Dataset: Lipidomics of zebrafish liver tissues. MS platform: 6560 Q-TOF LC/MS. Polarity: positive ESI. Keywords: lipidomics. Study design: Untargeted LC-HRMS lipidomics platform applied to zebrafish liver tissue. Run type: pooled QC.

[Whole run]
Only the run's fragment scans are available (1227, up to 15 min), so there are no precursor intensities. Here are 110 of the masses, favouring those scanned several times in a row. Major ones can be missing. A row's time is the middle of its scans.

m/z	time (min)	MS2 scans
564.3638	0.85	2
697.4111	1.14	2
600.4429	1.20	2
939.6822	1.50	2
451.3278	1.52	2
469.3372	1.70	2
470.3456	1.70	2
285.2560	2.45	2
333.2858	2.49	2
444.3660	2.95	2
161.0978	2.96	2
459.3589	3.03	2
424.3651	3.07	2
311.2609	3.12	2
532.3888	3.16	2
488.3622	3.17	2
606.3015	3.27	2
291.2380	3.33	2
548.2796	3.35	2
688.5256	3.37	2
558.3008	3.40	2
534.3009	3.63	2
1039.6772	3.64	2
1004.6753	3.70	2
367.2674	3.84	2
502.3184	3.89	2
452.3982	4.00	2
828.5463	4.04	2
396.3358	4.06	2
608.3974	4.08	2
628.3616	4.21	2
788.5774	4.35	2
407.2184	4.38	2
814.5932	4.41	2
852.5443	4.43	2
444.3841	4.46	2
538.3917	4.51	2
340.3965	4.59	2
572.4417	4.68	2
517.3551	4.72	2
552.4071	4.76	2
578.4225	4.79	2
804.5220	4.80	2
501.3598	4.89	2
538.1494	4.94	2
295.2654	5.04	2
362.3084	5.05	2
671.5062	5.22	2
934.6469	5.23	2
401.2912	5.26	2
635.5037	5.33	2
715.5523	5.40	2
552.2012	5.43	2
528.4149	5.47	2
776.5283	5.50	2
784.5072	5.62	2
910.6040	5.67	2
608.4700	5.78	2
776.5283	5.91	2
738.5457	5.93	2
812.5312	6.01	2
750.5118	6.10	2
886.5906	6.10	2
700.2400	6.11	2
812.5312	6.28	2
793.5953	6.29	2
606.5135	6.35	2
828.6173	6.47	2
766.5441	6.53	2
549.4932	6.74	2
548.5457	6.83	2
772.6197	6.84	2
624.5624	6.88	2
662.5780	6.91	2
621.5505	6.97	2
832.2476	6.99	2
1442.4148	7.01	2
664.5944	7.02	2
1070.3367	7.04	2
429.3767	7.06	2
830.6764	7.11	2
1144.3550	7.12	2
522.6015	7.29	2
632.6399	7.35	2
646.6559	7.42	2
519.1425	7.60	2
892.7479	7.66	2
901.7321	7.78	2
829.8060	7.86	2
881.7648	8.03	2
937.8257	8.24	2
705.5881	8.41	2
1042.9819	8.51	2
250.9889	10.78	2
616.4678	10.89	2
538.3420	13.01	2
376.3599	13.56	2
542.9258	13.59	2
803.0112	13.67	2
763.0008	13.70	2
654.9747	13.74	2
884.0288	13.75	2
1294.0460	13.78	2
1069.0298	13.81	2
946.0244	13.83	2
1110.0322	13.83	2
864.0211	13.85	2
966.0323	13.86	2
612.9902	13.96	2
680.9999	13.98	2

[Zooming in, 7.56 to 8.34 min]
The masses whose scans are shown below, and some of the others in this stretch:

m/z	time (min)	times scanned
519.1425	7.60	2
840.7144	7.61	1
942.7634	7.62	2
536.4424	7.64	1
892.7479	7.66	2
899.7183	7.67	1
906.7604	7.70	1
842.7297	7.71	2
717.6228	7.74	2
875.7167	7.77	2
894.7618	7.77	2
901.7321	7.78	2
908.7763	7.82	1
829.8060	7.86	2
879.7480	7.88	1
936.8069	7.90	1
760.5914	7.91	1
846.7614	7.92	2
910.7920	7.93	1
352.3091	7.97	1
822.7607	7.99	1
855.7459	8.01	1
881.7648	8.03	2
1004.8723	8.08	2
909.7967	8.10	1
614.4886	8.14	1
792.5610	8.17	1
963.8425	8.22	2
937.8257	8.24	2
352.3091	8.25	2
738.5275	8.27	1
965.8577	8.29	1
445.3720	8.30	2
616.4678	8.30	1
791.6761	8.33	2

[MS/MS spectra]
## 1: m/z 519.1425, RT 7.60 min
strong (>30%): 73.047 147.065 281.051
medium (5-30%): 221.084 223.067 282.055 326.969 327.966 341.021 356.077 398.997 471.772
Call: Likely siloxane background ion. Confidence 0.95.

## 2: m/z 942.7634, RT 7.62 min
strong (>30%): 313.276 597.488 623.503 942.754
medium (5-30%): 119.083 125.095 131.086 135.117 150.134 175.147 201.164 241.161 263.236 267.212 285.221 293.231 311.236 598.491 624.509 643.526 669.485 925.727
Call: The ion is C61H100NO6+. Confidence 0.99. Likely class: Glycerolipids.
Peak assignments:
942.754: precursor
925.727: C61H97O6+ (NH3 lost)
669.485: C45H65O4+
643.526: C41H71O5+
623.503: C41H67O4+
597.488: C39H65O4+
313.276: C22H35N+•
311.236: C22H31O+
293.231: C15H33O5+
285.221: C20H29O+
267.212: C20H27+
263.236: C18H31O+
201.164: C15H21+
135.117: C10H15+
131.086: C10H11+
125.095: C8H13O+

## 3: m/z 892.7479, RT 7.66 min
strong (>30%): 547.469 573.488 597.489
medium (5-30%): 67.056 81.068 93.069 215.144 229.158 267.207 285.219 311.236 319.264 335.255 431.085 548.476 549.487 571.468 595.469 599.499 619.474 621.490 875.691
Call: [M+NH4]+ of TG 54:8, C57H94O6 (rule-based lipid annotation). Sum composition; the individual chains are not resolved.
Peak assignments:
621.490: C41H65O4+
619.474: C41H63O4+
599.499: C39H67O4+
597.489: C39H65O4+
595.469: C39H63O4+
573.488: C37H65O4+
571.468: C37H63O4+
549.487: C35H65O4+
548.476: C35H64O4+•
547.469: C35H63O4+
319.264: C21H35O2+
311.236: C22H31O+
229.158: C16H21O+
215.144: C15H19O+
93.069: C7H9+

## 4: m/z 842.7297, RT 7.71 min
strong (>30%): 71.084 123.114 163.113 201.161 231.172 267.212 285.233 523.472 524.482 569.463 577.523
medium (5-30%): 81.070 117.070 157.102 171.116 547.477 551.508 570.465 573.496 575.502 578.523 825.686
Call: The ion is C53H96NO6+. Confidence 0.91. Likely class: Glycerolipids.
Peak assignments:
577.523: C40H67NO+•
575.502: C37H67O4+
551.508: C38H65NO+•
524.482: C36H62NO+
523.472: C33H63O4+
171.116: C13H15+
117.070: C9H9+
81.070: C6H9+

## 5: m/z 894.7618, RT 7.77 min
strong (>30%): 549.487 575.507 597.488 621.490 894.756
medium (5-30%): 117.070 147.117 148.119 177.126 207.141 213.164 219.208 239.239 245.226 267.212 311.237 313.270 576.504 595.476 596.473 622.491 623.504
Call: The ion is C57H100NO6+. Confidence 0.99. Likely class: Glycerolipids.
Peak assignments:
894.756: precursor
623.504: C41H67O4+
621.490: C41H65O4+
597.488: C39H65O4+
595.476: C35H65NO6+•
575.507: C40H65NO+•
549.487: C35H65O4+
311.237: C22H31O+
267.212: C20H27+
245.226: C18H29+
213.164: C16H21+
177.126: C12H17O+
147.117: C11H15+
117.070: C9H9+

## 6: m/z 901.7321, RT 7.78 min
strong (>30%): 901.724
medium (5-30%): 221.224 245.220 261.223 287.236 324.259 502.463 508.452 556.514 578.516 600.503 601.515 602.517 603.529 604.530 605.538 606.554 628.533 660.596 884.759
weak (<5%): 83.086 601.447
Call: Best ion formula, uncertain: C57H98NaO6+. A better scan would help confirm this.

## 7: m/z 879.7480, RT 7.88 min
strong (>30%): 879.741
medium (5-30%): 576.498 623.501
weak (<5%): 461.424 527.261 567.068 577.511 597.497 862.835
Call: Best ion formula, uncertain: C57H99O6+.

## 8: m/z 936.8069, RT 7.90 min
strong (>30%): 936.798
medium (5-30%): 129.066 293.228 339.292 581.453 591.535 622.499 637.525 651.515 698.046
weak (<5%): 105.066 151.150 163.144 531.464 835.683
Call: The ion is C60H106NO6+. Confidence 1.00. Likely class: Glycerolipids.
Peak assignments:
936.798: precursor
835.683: C54H91O6+
637.525: C38H71NO6+•
622.499: C41H66O4+•
591.535: C38H71O4+
581.453: C38H61O4+
339.292: C24H37N+•

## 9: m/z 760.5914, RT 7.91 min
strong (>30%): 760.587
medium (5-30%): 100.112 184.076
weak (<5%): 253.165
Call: C42H83NO8P+; most likely C42H82NO8P as [M+H]+. No structure assigned. Confidence 0.96. Likely class: Glycerophospholipids.
Peak assignments:
760.587: precursor
184.076: C12H10NO+
100.112: C6H14N+

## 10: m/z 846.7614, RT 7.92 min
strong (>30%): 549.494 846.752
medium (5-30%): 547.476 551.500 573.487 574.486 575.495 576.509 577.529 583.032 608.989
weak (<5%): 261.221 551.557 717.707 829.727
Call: The ion is C53H100NO6+.

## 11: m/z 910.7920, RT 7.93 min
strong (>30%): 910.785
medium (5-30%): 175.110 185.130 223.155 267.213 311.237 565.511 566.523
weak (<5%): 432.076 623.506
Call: Best ion formula, uncertain: C56H105NNaO6+. Another ion of the same compound would help confirm this. Confidence 0.85.
Peak assignments:
910.785: precursor
566.523: C37H69NNaO+
311.237: C22H31O+
175.110: C10H16NaO+

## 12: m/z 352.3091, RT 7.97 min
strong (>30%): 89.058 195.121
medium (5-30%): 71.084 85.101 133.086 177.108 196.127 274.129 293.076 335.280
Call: The ion is C18H42NO5+. A better scan would help confirm this.

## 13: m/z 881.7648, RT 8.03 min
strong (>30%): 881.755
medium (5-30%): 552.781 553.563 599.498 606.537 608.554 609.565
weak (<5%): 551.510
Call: Best ion formula, uncertain: C57H101O6+. A better scan would help confirm this.

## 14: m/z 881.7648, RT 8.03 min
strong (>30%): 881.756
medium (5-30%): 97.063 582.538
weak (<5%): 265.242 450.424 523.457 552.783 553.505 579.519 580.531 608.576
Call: Best ion formula, uncertain: C57H101O6+. A better scan would help confirm this.

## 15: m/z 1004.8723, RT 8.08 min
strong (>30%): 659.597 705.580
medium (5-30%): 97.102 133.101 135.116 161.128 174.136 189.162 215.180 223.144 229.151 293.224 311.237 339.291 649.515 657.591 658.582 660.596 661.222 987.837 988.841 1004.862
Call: triacylglycerol; TG 62:8; C65H110O6; [M+NH4]+.
Peak assignments:
1004.862: precursor
987.837: C65H111O6+ (NH3 lost)
705.580: C47H77O4+
660.596: C42H78NO4+
659.597: C43H79O4+
649.515: C43H69O4+
311.237: C22H31O+
215.180: C16H23+
135.116: C10H15+
133.101: C10H13+
97.102: C7H13+

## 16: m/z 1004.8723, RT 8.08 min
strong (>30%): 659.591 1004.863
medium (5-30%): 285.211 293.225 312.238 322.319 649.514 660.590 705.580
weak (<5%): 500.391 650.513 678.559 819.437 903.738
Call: The ion is C65H114NO6+. A better scan would help confirm this.

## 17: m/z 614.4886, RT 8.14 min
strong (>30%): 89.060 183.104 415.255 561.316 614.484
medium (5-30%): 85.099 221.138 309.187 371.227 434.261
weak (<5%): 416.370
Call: Best ion formula, uncertain: C31H68NO10+. Confidence 0.63.
Peak assignments:
614.484: precursor
415.255: C18H39O10+
371.227: C16H35O9+
221.138: C10H21O5+
183.104: C13H13N+•
89.060: C4H9O2+

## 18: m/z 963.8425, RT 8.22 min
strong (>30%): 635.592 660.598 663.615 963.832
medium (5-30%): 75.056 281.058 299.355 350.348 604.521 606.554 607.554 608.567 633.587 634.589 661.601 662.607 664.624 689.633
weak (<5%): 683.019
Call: The ion is C61H112NaO6+. Another ion of the same compound would help confirm this.

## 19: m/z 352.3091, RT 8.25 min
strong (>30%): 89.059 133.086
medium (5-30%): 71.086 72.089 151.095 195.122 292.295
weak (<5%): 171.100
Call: Tentatively 2-[2-[2-(2-decoxyethoxy)ethoxy]ethoxy]ethanol, CCCCCCCCCCOCCOCCOCCOCCO or a related isomer (C18H38O5, [M+NH4]+). Confidence 0.52. Likely class: Organooxygen compounds.
Candidates for C18H38O5 [M+NH4]+, with the chance of each:
2-[2-[2-(2-decoxyethoxy)ethoxy]ethoxy]ethanol, CCCCCCCCCCOCCOCCOCCOCCO, p=0.34
2-[2-[2-[2-(8-methylnonoxy)ethoxy]ethoxy]ethoxy]ethanol, CC(C)CCCCCCCOCCOCCOCCOCCO, p=0.08
not listed, p=0.58
Peak assignments:
195.122: C8H19O5+
151.095: C6H15O4+
71.086: C5H11+

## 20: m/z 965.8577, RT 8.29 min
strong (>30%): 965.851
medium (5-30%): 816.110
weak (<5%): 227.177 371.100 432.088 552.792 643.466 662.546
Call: Best ion formula, uncertain: C63H113O6+. A better scan would help confirm this.

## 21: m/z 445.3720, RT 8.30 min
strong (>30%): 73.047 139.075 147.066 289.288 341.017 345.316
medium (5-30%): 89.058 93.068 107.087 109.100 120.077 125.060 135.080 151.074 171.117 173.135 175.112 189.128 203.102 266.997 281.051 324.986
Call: Best ion formula, uncertain: C29H49O3+. A better scan would help confirm this.

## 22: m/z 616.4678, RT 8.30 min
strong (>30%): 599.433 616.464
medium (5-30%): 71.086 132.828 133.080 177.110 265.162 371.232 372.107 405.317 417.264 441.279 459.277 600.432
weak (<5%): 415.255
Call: Best ion formula, uncertain: C30H66NO11+. A better scan would help confirm this.

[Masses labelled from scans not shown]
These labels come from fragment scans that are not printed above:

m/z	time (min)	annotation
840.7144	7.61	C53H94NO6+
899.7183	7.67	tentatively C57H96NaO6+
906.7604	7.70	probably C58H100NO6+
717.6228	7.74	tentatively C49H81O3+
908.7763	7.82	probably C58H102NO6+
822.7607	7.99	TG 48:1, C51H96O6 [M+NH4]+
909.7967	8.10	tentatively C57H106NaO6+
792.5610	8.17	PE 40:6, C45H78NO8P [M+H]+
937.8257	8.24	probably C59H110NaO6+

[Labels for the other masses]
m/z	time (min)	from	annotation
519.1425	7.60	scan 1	probably a siloxane background ion
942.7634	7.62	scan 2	C61H100NO6+
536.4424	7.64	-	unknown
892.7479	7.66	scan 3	TG 54:8, C57H94O6 [M+NH4]+
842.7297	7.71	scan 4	C53H96NO6+
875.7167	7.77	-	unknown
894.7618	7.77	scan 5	C57H100NO6+
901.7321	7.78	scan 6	tentatively C57H98NaO6+
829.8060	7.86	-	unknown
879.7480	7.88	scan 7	tentatively C57H99O6+
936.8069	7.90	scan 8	C60H106NO6+
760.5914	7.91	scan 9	probably C42H82NO8P [M+H]+
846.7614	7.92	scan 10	probably C53H100NO6+
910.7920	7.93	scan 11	tentatively C56H105NNaO6+
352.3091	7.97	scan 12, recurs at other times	probably C18H42NO5+ (perhaps background, or a peak's tail)
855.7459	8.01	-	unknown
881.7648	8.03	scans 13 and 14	tentatively C57H101O6+
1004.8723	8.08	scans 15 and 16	TG 62:8, C65H110O6 [M+NH4]+
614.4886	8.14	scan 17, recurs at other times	tentatively C31H68NO10+ (perhaps background, or a peak's tail)
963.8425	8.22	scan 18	probably C61H112NaO6+
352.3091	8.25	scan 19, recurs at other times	tentatively 2-[2-[2-(2-decoxyethoxy)ethoxy]ethoxy]ethanol or an isomer, C18H38O5 [M+NH4]+, usually a lab contaminant (perhaps background, or a peak's tail)
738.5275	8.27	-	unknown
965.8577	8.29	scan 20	tentatively C63H113O6+
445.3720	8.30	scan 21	tentatively C29H49O3+
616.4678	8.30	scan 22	tentatively C30H66NO11+
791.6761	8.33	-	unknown